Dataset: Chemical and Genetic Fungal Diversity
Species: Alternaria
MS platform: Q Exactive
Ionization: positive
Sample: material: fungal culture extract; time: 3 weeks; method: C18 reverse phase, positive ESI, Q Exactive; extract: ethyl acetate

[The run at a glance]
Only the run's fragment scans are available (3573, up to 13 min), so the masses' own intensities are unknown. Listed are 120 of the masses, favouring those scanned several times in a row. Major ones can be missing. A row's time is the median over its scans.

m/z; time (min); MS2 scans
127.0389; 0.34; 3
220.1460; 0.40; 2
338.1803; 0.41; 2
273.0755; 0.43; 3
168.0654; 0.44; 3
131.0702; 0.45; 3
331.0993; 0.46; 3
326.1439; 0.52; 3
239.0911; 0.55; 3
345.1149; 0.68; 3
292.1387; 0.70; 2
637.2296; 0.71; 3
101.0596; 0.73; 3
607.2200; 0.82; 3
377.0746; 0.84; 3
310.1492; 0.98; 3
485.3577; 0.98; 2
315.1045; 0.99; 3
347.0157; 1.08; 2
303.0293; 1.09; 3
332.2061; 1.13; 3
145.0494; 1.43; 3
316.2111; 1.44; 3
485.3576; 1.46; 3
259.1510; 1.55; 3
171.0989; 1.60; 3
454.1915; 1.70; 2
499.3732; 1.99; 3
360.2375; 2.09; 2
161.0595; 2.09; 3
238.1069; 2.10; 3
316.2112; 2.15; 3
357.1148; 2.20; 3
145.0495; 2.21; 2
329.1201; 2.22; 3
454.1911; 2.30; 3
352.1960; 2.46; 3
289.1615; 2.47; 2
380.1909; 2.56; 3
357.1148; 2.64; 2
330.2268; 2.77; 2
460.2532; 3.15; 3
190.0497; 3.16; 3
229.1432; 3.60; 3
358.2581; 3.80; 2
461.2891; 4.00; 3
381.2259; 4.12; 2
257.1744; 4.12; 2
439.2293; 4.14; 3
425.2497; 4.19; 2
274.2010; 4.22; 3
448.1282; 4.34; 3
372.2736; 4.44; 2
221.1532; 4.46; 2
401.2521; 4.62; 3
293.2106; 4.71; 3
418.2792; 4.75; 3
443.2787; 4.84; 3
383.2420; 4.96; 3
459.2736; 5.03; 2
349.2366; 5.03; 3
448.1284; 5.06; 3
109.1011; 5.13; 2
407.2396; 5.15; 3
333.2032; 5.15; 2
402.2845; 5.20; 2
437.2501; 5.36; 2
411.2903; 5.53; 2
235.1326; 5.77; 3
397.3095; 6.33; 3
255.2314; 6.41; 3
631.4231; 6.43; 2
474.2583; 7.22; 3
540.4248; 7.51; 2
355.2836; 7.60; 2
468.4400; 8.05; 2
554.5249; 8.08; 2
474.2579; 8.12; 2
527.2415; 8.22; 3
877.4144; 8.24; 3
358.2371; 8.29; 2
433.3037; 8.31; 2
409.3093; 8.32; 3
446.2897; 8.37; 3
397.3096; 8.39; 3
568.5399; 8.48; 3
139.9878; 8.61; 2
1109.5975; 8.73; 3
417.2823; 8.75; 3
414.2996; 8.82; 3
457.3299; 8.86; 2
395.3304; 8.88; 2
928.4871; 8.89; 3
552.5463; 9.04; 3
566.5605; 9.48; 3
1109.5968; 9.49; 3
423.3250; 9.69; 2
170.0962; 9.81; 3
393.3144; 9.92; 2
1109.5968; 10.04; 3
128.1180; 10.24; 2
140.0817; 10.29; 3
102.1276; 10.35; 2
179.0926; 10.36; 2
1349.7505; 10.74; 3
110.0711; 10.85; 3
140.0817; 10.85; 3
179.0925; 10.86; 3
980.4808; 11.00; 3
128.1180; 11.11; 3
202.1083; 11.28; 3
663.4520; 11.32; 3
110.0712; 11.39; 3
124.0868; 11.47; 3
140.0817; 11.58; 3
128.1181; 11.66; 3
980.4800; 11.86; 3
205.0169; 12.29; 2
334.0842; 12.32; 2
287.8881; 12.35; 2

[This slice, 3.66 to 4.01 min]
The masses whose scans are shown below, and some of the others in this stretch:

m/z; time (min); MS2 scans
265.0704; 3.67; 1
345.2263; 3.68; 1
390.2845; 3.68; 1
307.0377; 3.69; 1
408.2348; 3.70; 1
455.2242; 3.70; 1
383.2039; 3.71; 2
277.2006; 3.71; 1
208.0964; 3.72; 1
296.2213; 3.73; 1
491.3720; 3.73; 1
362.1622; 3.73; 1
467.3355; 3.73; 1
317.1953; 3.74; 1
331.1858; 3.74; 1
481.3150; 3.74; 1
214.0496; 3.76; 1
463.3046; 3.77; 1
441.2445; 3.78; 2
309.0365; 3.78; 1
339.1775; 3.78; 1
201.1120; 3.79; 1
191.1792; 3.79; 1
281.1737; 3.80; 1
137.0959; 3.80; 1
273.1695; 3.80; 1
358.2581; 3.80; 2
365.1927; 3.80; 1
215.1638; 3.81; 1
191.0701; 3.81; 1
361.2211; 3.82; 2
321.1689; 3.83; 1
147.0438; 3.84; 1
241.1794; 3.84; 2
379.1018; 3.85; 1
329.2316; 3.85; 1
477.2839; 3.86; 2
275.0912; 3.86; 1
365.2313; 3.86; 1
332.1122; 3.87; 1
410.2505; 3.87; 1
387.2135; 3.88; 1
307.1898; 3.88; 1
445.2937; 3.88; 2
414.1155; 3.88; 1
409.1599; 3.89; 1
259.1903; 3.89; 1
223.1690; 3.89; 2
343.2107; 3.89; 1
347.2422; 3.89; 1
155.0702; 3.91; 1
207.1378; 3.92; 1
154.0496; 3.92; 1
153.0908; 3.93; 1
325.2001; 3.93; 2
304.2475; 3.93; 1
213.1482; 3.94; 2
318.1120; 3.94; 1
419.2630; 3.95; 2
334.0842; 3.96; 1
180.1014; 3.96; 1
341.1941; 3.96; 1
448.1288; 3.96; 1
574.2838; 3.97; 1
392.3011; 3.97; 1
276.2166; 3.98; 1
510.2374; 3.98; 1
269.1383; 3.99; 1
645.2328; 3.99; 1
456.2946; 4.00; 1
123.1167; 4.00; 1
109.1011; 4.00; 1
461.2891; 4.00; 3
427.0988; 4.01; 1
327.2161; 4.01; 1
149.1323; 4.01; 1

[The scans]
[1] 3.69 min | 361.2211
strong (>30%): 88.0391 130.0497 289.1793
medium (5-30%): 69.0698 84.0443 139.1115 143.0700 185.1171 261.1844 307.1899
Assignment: Neutral losses: 3 H2O to 307.1899. By mass alone: 143.0700 C7H11O3+, 139.1115 C9H15O+, 130.0497 C5H8NO3+, 88.0391 C3H6NO2+, 84.0443 C4H6NO+, 69.0698 C5H9+.

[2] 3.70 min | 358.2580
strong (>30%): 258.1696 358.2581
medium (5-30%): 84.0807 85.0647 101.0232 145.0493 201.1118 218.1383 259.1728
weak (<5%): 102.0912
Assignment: Likely formula C19H35NO5 ([M+H]+, ion C19H36NO5+). (p = 0.99).
Peak formulas, by exact mass:
  m/z 84.0807 C5H10N+
  m/z 85.0647 C5H9O+
  m/z 101.0232 C4H5O3+
  m/z 102.0912 C5H12NO+
  m/z 145.0493 C6H9O4+
  m/z 201.1118 C10H17O4+ (C9H19NO lost)
  m/z 218.1383 C10H20NO4+ (C9H16O lost)
  m/z 258.1696 C13H24NO4+ (C6H12O lost)
  m/z 358.2581 precursor
Ranked candidates for C19H35NO5 [M+H]+:
  CCCCOC(=O)CCC(=O)OCCN1C(C)(C)CC(O)CC1(C)C (in silico) 0.20
  CC(C)COC(=O)CCC(=O)OCCN1C(C)(C)CC(O)CC1(C)C (in silico) 0.03
  not listed 0.77

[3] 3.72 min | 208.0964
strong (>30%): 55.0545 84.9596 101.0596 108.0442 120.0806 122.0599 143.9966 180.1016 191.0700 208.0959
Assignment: The ion is C11H14NO3+. (p = 0.98).
Peak formulas, by exact mass:
  m/z 55.0545 C4H7+ (C7H7NO3 lost)
  m/z 101.0596 C5H9O2+ (C6H5NO lost)
  m/z 108.0442 C6H6NO+ (C5H8O2 lost)
  m/z 120.0806 C8H10N+ (C3H4O3 lost)
  m/z 122.0599 C7H8NO+ (C4H6O2 lost)
  m/z 180.1016 C10H14NO2+ (CO lost)
  m/z 191.0700 C11H11O3+ (NH3 lost)
  m/z 208.0959 precursor
Ranked candidates for C11H15NO4 [M+H-H2O]+:
  5-[2-formyl-5-(hydroxymethyl)pyrrol-1-yl]pentanoic acid, O=Cc1ccc(CO)n1CCCCC(=O)O (in silico) 0.13
  not listed 0.87

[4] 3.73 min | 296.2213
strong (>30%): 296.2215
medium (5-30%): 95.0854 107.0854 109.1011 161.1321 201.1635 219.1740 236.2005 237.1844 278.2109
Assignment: The ion is C17H30NO3+. (p = 0.99).
Peak formulas, by exact mass:
  m/z 95.0854 C7H11+
  m/z 107.0854 C8H11+ (C9H19NO3 lost)
  m/z 109.1011 C8H13+ (C9H17NO3 lost)
  m/z 161.1321 C12H17+ (C5H13NO3 lost)
  m/z 201.1635 C15H21+
  m/z 219.1740 C15H23O+ (C2H7NO2 lost)
  m/z 236.2005 C15H26NO+ (C2H4O2 lost)
  m/z 237.1844 C15H25O2+ (C2H5NO lost)
  m/z 278.2109 C17H28NO2+ (H2O lost)
  m/z 296.2215 precursor

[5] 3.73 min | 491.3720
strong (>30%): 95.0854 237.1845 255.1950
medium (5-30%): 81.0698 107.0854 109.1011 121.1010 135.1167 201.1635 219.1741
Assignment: The ion is C30H51O5+. (p = 0.92).
Peak formulas, by exact mass:
  m/z 81.0698 C6H9+
  m/z 95.0854 C7H11+
  m/z 107.0854 C8H11+
  m/z 109.1011 C8H13+
  m/z 135.1167 C10H15+
  m/z 201.1635 C15H21+
  m/z 219.1741 C15H23O+
  m/z 237.1845 C15H25O2+
  m/z 255.1950 C15H27O3+

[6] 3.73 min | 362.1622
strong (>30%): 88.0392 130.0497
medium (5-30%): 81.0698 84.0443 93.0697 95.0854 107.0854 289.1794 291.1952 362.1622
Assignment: Tentative composition C16H28NO6S+. (p = 0.56).
Peak formulas, by exact mass:
  m/z 81.0698 C6H9+
  m/z 84.0443 C4H6NO+
  m/z 88.0392 C3H6NO2+
  m/z 93.0697 C7H9+
  m/z 95.0854 C7H11+
  m/z 107.0854 C8H11+
  m/z 130.0497 C5H8NO3+
  m/z 362.1622 precursor

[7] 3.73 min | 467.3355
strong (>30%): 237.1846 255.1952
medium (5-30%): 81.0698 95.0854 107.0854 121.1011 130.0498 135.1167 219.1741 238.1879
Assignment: Tentative composition C27H47O6+. (p = 0.55).
Peak formulas, by exact mass:
  m/z 81.0698 C6H9+
  m/z 95.0854 C7H11+
  m/z 107.0854 C8H11+
  m/z 135.1167 C10H15+
  m/z 219.1741 C15H23O+
  m/z 237.1846 C15H25O2+
  m/z 255.1952 C15H27O3+

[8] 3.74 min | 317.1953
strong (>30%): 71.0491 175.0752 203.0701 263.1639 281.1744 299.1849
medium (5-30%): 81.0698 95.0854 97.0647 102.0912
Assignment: Neutral losses: H2O to 299.1849, 2 H2O to 281.1744, 3 H2O to 263.1639. By mass alone: 102.0912 C5H12NO+, 97.0647 C6H9O+, 95.0854 C7H11+, 81.0698 C6H9+, 71.0491 C4H7O+.

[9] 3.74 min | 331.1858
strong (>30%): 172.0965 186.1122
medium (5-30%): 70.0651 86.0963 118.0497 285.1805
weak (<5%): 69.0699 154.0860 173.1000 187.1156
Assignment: Likely formula C15H26N2O6 ([M+H]+, ion C15H27N2O6+). (p = 0.97). Likely class: Carboxylic acids and derivatives.
Peak formulas, by exact mass:
  m/z 69.0699 C5H9+
  m/z 70.0651 C4H8N+
  m/z 86.0963 C5H12N+
  m/z 118.0497 C4H8NO3+
  m/z 172.0965 C8H14NO3+ (C7H13NO3 lost)
  m/z 186.1122 C9H16NO3+ (C6H11NO3 lost)
  m/z 285.1805 C14H25N2O4+ (CH2O2 lost)

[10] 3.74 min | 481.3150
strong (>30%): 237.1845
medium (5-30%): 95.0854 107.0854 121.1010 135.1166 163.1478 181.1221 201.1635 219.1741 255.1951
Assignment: The ion is C27H45O7+. Another ion of the same compound would help confirm this. (p = 0.90).
Peak formulas, by exact mass:
  m/z 95.0854 C7H11+
  m/z 107.0854 C8H11+
  m/z 135.1166 C10H15+
  m/z 163.1478 C12H19+
  m/z 181.1221 C11H17O2+
  m/z 201.1635 C15H21+
  m/z 219.1741 C15H23O+
  m/z 237.1845 C15H25O2+
  m/z 255.1951 C15H27O3+

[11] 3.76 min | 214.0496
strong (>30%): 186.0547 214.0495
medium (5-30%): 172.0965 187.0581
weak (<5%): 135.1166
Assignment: Likely formula C12H7NO3 ([M+H]+, ion C12H8NO3+). (p = 0.83).
Peak formulas, by exact mass:
  m/z 186.0547 C11H8NO2+ (CO lost)
  m/z 214.0495 precursor
Ranked candidates for C12H7NO3 [M+H]+:
  Resorufin, O=c1ccc2nc3ccc(O)cc3oc-2c1 0.32
  not listed 0.68

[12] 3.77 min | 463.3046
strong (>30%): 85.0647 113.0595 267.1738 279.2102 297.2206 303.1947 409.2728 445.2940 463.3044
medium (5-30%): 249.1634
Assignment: The ion is C27H43O6+. (p = 1.00).
Peak formulas, by exact mass:
  m/z 85.0647 C5H9O+
  m/z 113.0595 C6H9O2+
  m/z 249.1634 C19H21+
  m/z 297.2206 C21H29O+ (C6H14O5 lost)
  m/z 303.1947 C19H27O3+ (C8H16O3 lost)
  m/z 409.2728 C27H37O3+ (3 H2O lost)
  m/z 445.2940 C27H41O5+ (H2O lost)
  m/z 463.3044 precursor

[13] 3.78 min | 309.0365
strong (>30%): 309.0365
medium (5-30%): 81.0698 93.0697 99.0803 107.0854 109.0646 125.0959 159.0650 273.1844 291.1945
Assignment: The ion is C15H10NaO6+. Another ion of the same compound would help confirm this.

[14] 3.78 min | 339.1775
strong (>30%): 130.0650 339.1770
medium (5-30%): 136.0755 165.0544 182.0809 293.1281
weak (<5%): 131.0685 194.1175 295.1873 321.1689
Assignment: By mass alone: 136.0755 C8H10NO+, 130.0650 C9H8N+. Often a marker: 136.0755 (tyrosine immonium), 130.0650 (indole methylene); isomers are possible.

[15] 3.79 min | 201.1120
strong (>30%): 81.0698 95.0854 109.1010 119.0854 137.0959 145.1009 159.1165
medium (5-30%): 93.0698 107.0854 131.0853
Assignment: Likely formula C10H16O4 ([M+H]+, ion C10H17O4+). (p = 0.73).
Peak formulas, by exact mass:
  m/z 81.0698 C6H9+ (C4H8O4 lost)
  m/z 93.0698 C7H9+ (C3H8O4 lost)
  m/z 95.0854 C7H11+ (C3H6O4 lost)
  m/z 107.0854 C8H11+ (C2H6O4 lost)
  m/z 109.1010 C8H13+ (C2H4O4 lost)
  m/z 119.0854 C9H11+
  m/z 137.0959 C9H13O+ (CH2O2 + H2O lost)

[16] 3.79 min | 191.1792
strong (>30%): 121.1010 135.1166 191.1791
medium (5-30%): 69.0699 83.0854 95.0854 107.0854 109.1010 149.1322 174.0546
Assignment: The ion is C14H23+. (p = 1.00).
Peak formulas, by exact mass:
  m/z 69.0699 C5H9+ (C9H14 lost)
  m/z 83.0854 C6H11+ (C8H12 lost)
  m/z 95.0854 C7H11+ (C7H12 lost)
  m/z 107.0854 C8H11+ (C6H12 lost)
  m/z 109.1010 C8H13+ (C6H10 lost)
  m/z 135.1166 C10H15+ (C4H8 lost)
  m/z 149.1322 C11H17+ (C3H6 lost)
  m/z 191.1791 precursor

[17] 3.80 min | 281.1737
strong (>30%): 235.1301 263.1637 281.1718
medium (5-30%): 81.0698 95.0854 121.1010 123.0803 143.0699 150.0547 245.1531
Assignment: Neutral losses: H2O to 263.1637, 2 H2O to 245.1531. By mass alone: 143.0699 C7H11O3+, 123.0803 C8H11O+, 95.0854 C7H11+, 81.0698 C6H9+.

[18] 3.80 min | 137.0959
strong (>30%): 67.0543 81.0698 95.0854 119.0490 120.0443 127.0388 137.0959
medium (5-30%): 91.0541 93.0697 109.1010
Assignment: The ion is C9H13O+. (p = 1.00).
Peak formulas, by exact mass:
  m/z 67.0543 C5H7+ (C4H6O lost)
  m/z 81.0698 C6H9+ (C3H4O lost)
  m/z 91.0541 C7H7+ (C2H6O lost)
  m/z 93.0697 C7H9+ (C2H4O lost)
  m/z 95.0854 C7H11+ (C2H2O lost)
  m/z 109.1010 C8H13+ (CO lost)
  m/z 137.0959 precursor

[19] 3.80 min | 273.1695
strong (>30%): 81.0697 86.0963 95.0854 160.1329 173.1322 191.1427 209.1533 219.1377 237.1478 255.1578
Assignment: Neutral losses: 2 H2O to 237.1478, 3 H2O to 219.1377, CH2O2 + H2O to 209.1533. By mass alone: 95.0854 C7H11+, 86.0963 C5H12N+, 81.0697 C6H9+. Often a marker: 86.0963 (leucine or isoleucine immonium); isomers are possible.

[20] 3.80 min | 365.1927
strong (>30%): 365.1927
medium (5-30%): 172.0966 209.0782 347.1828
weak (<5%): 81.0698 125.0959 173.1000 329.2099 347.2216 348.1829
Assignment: The ion is C18H30NaO6+. A better scan would help confirm this.

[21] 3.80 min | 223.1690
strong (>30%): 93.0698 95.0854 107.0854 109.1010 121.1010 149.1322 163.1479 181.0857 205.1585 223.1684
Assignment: The ion is C14H23O2+. (p = 1.00).
Peak formulas, by exact mass:
  m/z 93.0698 C7H9+ (C7H14O2 lost)
  m/z 95.0854 C7H11+ (C7H12O2 lost)
  m/z 107.0854 C8H11+ (C6H12O2 lost)
  m/z 109.1010 C8H13+ (C6H10O2 lost)
  m/z 149.1322 C11H17+ (C3H6O2 lost)
  m/z 163.1479 C12H19+ (C2H4O2 lost)
  m/z 205.1585 C14H21O+ (H2O lost)
  m/z 223.1684 precursor

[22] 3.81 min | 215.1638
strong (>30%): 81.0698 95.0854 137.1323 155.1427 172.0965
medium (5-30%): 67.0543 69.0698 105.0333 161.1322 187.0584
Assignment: Likely formula C12H22O3 ([M+H]+, ion C12H23O3+). (p = 0.93).
Peak formulas, by exact mass:
  m/z 67.0543 C5H7+ (C7H16O3 lost)
  m/z 69.0698 C5H9+ (C7H14O3 lost)
  m/z 81.0698 C6H9+ (C6H14O3 lost)
  m/z 95.0854 C7H11+ (C5H12O3 lost)
  m/z 137.1323 C10H17+ (C2H6O3 lost)
  m/z 155.1427 C10H19O+ (C2H4O2 lost)
  m/z 161.1322 C12H17+ (3 H2O lost)

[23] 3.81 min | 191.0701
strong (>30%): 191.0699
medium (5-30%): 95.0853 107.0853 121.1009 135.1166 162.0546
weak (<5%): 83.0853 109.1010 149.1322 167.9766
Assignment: Tentative composition C11H11O3+. A better scan would help confirm this.

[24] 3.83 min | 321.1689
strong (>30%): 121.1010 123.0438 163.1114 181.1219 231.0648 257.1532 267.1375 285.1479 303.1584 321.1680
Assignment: Likely formula C18H24O5 ([M+H]+, ion C18H25O5+). (p = 0.97).
Peak formulas, by exact mass:
  m/z 123.0438 C7H7O2+ (C11H18O3 lost)
  m/z 163.1114 C11H15O+ (C7H10O4 lost)
  m/z 181.1219 C11H17O2+ (C7H8O3 lost)
  m/z 257.1532 C17H21O2+ (CH2O2 + H2O lost)
  m/z 267.1375 C18H19O2+ (3 H2O lost)
  m/z 285.1479 C18H21O3+ (2 H2O lost)
  m/z 303.1584 C18H23O4+ (H2O lost)
  m/z 321.1680 precursor
Ranked candidates for C18H24O5 [M+H]+:
  CC12CCC3C(CCC4(O)C(O)C(=O)C=CC34O)C1CCC2=O 0.04
  Tricycloalternarene L, CC(CCC(=O)O)C1=CCC2(C)OC3=C(CC12)C(=O)CCC3O 0.03
  Tricycloalternarene a, CC(CCC(=O)O)C1=CCC2(C)OC3=C(CC12)C(=O)C(O)CC3 0.03
  not listed 0.90

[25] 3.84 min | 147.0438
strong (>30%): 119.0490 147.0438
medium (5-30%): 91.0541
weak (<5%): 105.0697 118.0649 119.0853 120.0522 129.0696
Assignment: The ion is C9H7O2+. (p = 1.00).
Peak formulas, by exact mass:
  m/z 91.0541 C7H7+ (C2O2 lost)
  m/z 119.0490 C8H7O+ (CO lost)
  m/z 147.0438 precursor

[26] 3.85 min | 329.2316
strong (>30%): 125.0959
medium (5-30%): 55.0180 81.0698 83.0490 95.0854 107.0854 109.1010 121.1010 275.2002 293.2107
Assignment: The ion is C18H33O5+. (p = 1.00).
Peak formulas, by exact mass:
  m/z 55.0180 C3H3O+
  m/z 81.0698 C6H9+
  m/z 83.0490 C5H7O+
  m/z 95.0854 C7H11+
  m/z 107.0854 C8H11+
  m/z 109.1010 C8H13+
  m/z 125.0959 C8H13O+
  m/z 275.2002 C18H27O2+ (3 H2O lost)
  m/z 293.2107 C18H29O3+ (2 H2O lost)

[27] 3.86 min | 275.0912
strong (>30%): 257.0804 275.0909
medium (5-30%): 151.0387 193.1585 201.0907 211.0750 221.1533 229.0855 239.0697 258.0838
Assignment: The ion is C15H15O5+. (p = 1.00).
Peak formulas, by exact mass:
  m/z 151.0387 C8H7O3+ (C7H8O2 lost)
  m/z 201.0907 C13H13O2+ (C2H2O3 lost)
  m/z 211.0750 C14H11O2+ (CH2O2 + H2O lost)
  m/z 229.0855 C14H13O3+ (CH2O2 lost)
  m/z 239.0697 C15H11O3+ (2 H2O lost)
  m/z 257.0804 C15H13O4+ (H2O lost)
  m/z 275.0909 precursor

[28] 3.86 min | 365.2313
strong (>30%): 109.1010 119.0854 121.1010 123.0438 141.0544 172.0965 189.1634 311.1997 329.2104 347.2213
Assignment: The ion is C21H33O5+. (p = 1.00).
Peak formulas, by exact mass:
  m/z 109.1010 C8H13+
  m/z 119.0854 C9H11+
  m/z 123.0438 C7H7O2+
  m/z 141.0544 C7H9O3+
  m/z 189.1634 C14H21+ (C7H12O5 lost)
  m/z 311.1997 C21H27O2+ (3 H2O lost)
  m/z 329.2104 C21H29O3+ (2 H2O lost)
  m/z 347.2213 C21H31O4+ (H2O lost)

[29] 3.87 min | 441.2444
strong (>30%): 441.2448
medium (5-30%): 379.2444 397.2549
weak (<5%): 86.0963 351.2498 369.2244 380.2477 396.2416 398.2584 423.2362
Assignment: Ranked ion formulas (unconfirmed): C21H38NaO8+ 0.67. Top candidate: [M+Na]+ of C21H38O8. If C21H38NaO8+: assigned ions: 397.2549 C20H38NaO6+, 379.2444 C20H36NaO5+, 369.2244 C18H34NaO6+, 351.2498 C19H36NaO4+. Neutral losses: CO2 to 397.2549.

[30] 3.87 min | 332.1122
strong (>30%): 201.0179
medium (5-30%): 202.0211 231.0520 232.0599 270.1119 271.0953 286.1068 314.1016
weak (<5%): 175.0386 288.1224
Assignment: Likely formula C17H17NO6 ([M+H]+, ion C17H18NO6+). (p = 0.85).
Peak formulas, by exact mass:
  m/z 175.0386 C10H7O3+ (C7H11NO3 lost)
  m/z 232.0599 C12H10NO4+ (C5H8O2 lost)
  m/z 270.1119 C16H16NO3+ (CH2O3 lost)
  m/z 271.0953 C16H15O4+ (CH3NO2 lost)
  m/z 286.1068 C16H16NO4+ (CH2O2 lost)
  m/z 288.1224 C16H18NO4+ (CO2 lost)
  m/z 314.1016 C17H16NO5+ (H2O lost)

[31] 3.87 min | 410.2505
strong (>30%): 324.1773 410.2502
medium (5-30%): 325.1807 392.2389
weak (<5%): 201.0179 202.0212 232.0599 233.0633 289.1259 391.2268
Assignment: The ion is C20H37NNaO6+. (p = 0.94).
Peak formulas, by exact mass:
  m/z 324.1773 C15H27NNaO5+ (C5H10O lost)
  m/z 392.2389 C20H35NNaO5+ (H2O lost)
  m/z 410.2502 precursor

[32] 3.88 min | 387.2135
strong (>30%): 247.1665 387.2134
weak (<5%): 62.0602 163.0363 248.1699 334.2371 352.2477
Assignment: Likely formula C21H32O5 ([M+Na]+, ion C21H32NaO5+). A better scan would help confirm this. (p = 0.82).
Peak formulas, by exact mass:
  m/z 247.1665 C14H24NaO2+ (C7H8O3 lost)
  m/z 387.2134 precursor

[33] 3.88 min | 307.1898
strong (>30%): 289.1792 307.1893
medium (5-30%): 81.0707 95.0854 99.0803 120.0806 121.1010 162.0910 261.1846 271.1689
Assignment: Neutral losses: H2O to 289.1792, 2 H2O to 271.1689, CH2O2 to 261.1846. By mass alone: 120.0806 C8H10N+, 99.0803 C6H11O+, 95.0854 C7H11+. Often a marker: 120.0806 (phenylalanine immonium); isomers are possible.

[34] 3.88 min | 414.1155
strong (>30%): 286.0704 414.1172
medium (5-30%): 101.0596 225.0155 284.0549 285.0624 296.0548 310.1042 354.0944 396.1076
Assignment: Neutral losses: C2H4O2 to 354.0944. By mass alone: 101.0596 C5H9O2+.

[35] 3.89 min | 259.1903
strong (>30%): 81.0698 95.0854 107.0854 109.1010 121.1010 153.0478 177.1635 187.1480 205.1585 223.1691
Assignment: Likely formula C14H26O4 ([M+H]+, ion C14H27O4+). (p = 0.88).
Peak formulas, by exact mass:
  m/z 81.0698 C6H9+ (C8H18O4 lost)
  m/z 95.0854 C7H11+ (C7H16O4 lost)
  m/z 107.0854 C8H11+
  m/z 109.1010 C8H13+ (C6H14O4 lost)
  m/z 177.1635 C13H21+
  m/z 187.1480 C14H19+
  m/z 205.1585 C14H21O+ (3 H2O lost)
  m/z 223.1691 C14H23O2+ (2 H2O lost)

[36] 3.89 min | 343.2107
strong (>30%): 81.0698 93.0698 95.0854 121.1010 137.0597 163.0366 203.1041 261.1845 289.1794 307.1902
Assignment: Tentative composition C18H31O6+. (p = 0.89).
Peak formulas, by exact mass:
  m/z 81.0698 C6H9+
  m/z 93.0698 C7H9+
  m/z 95.0854 C7H11+
  m/z 137.0597 C8H9O2+
  m/z 261.1845 C17H25O2+
  m/z 289.1794 C18H25O3+ (3 H2O lost)
  m/z 307.1902 C18H27O4+ (2 H2O lost)

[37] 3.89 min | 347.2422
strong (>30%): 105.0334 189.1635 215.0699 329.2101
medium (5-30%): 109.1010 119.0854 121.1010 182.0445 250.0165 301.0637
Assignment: Likely formula C18H34O6 ([M+H]+, ion C18H35O6+). A better scan would help confirm this. (p = 0.82).
Peak formulas, by exact mass:
  m/z 105.0334 C7H5O+
  m/z 109.1010 C8H13+
  m/z 119.0854 C9H11+
  m/z 189.1635 C14H21+

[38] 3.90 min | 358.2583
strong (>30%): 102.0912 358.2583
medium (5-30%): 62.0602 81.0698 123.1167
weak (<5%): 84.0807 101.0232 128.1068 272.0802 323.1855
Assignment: Tentative composition C19H36NO5+. (p = 0.61).
Peak formulas, by exact mass:
  m/z 62.0602 C2H8NO+
  m/z 81.0698 C6H9+
  m/z 101.0232 C4H5O3+
  m/z 102.0912 C5H12NO+
  m/z 123.1167 C9H15+
  m/z 128.1068 C7H14NO+
  m/z 358.2583 precursor
Ranked candidates for C19H35NO5 [M+H]+:
  CCCCOC(=O)CCC(=O)OC1CC(C)(C)N(CCO)C(C)(C)C1 (in silico) 0.12
  not listed 0.88

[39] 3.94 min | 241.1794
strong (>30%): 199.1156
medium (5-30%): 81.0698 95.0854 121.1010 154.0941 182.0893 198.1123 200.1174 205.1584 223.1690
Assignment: The ion is C14H25O3+. Much of the strong signal is not assigned to this ion.

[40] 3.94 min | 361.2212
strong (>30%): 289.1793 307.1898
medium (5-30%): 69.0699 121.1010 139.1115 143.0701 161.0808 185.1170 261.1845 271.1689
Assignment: Tentative composition C18H33O7+. (p = 0.78).
Peak formulas, by exact mass:
  m/z 69.0699 C5H9+
  m/z 139.1115 C9H15O+
  m/z 143.0701 C7H11O3+
  m/z 161.0808 C7H13O4+
  m/z 185.1170 C10H17O3+ (C8H16O4 lost)
  m/z 261.1845 C17H25O2+
  m/z 271.1689 C18H23O2+
  m/z 289.1793 C18H25O3+
  m/z 307.1898 C18H27O4+ (3 H2O lost)

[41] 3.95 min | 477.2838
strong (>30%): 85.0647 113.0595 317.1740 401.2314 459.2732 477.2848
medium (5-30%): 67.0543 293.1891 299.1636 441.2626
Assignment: The ion is C27H41O7+. (p = 0.99).
Peak formulas, by exact mass:
  m/z 67.0543 C5H7+
  m/z 85.0647 C5H9O+
  m/z 113.0595 C6H9O2+
  m/z 299.1636 C19H23O3+ (C8H18O4 lost)
  m/z 317.1740 C19H25O4+ (C8H16O3 lost)
  m/z 401.2314 C24H33O5+ (C3H8O2 lost)
  m/z 441.2626 C27H37O5+ (2 H2O lost)
  m/z 459.2732 C27H39O6+ (H2O lost)
  m/z 477.2848 precursor

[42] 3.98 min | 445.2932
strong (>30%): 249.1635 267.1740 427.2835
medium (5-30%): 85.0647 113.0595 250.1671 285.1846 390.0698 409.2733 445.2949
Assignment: Likely formula C27H40O5 ([M+H]+, ion C27H41O5+). (p = 0.76).
Peak formulas, by exact mass:
  m/z 85.0647 C5H9O+
  m/z 113.0595 C6H9O2+
  m/z 267.1740 C19H23O+ (C8H18O4 lost)
  m/z 285.1846 C19H25O2+ (C8H16O3 lost)
  m/z 409.2733 C27H37O3+ (2 H2O lost)
  m/z 427.2835 C27H39O4+ (H2O lost)
  m/z 445.2949 precursor

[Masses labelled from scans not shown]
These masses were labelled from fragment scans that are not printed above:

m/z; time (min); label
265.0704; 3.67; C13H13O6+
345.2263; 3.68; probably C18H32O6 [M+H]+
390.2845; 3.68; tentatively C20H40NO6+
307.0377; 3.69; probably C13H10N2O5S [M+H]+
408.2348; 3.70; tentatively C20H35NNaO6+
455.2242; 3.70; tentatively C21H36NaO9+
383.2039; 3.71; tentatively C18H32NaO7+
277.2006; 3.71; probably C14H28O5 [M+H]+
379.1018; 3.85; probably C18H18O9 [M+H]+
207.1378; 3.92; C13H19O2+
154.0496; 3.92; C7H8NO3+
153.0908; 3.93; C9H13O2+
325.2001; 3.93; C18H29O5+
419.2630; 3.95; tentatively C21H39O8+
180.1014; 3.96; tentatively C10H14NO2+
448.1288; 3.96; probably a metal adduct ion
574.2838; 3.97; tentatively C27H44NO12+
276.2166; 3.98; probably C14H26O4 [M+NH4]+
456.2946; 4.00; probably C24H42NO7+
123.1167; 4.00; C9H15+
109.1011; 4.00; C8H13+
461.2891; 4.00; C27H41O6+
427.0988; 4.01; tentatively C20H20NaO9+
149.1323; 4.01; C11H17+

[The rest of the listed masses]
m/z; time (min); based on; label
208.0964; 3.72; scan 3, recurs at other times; C11H14NO3+ (perhaps background, or a peak's tail)
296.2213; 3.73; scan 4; C17H30NO3+
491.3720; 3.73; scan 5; C30H51O5+
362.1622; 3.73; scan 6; tentatively C16H28NO6S+
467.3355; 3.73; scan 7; tentatively C27H47O6+
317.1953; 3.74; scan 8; not assigned
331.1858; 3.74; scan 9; probably C15H26N2O6 [M+H]+
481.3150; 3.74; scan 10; probably C27H45O7+
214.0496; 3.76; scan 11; probably C12H7NO3 [M+H]+
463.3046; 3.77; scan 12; C27H43O6+
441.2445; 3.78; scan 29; not assigned
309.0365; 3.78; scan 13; probably C15H10NaO6+
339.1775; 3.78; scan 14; not assigned
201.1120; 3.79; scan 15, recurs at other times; probably C10H16O4 [M+H]+ (perhaps background, or a peak's tail)
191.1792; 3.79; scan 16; C14H23+
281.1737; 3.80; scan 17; not assigned
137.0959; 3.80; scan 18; C9H13O+
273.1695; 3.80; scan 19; not assigned
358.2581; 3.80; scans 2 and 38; probably C19H35NO5 [M+H]+
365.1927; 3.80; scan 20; probably C18H30NaO6+
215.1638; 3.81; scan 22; probably C12H22O3 [M+H]+
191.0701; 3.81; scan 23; tentatively C11H11O3+
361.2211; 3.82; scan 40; tentatively C18H33O7+
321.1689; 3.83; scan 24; probably C18H24O5 [M+H]+
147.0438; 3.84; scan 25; C9H7O2+
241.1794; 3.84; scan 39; probably C14H25O3+ (the spectrum may be mixed)
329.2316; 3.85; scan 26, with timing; probably [M+H-H2O]+ of the molecule that gives 347.2422 (C18H34O6)
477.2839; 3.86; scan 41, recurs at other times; C27H41O7+ (perhaps background, or a peak's tail)
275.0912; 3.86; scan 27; C15H15O5+
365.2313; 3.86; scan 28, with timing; probably [M+H]+ of the molecule that gives 387.2135 (C21H32O5)
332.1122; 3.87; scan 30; probably C17H17NO6 [M+H]+
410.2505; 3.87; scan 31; C20H37NNaO6+
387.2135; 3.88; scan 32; probably C21H32O5 [M+Na]+
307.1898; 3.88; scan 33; not assigned
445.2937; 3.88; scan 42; probably C27H40O5 [M+H]+
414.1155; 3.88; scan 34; not assigned
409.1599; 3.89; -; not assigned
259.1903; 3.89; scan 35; probably C14H26O4 [M+H]+
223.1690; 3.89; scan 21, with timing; probably [M+H-2H2O]+ of the molecule that gives 259.1903 (C14H26O4)
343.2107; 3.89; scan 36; tentatively C18H31O6+
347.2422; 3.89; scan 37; probably C18H34O6 [M+H]+
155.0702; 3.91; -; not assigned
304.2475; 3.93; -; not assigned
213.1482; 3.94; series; likely an ethoxylated polymer, in a series with steps of C2H4O
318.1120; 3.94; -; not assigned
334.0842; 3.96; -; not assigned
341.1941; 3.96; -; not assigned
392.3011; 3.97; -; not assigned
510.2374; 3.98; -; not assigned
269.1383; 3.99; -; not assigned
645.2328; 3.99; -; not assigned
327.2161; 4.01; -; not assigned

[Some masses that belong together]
- At 3.88 min, 2 masses probably come from one molecule, C21H32O5: 387.2135 [M+Na]+ and 365.2313 [M+H]+.
- At 3.89 min, 2 masses probably come from one molecule, C14H26O4: 259.1903 [M+H]+ and 223.1690 [M+H-2H2O]+.
- At 3.89 min, 2 masses probably come from one molecule, C18H34O6: 347.2422 [M+H]+ and 329.2316 [M+H-H2O]+.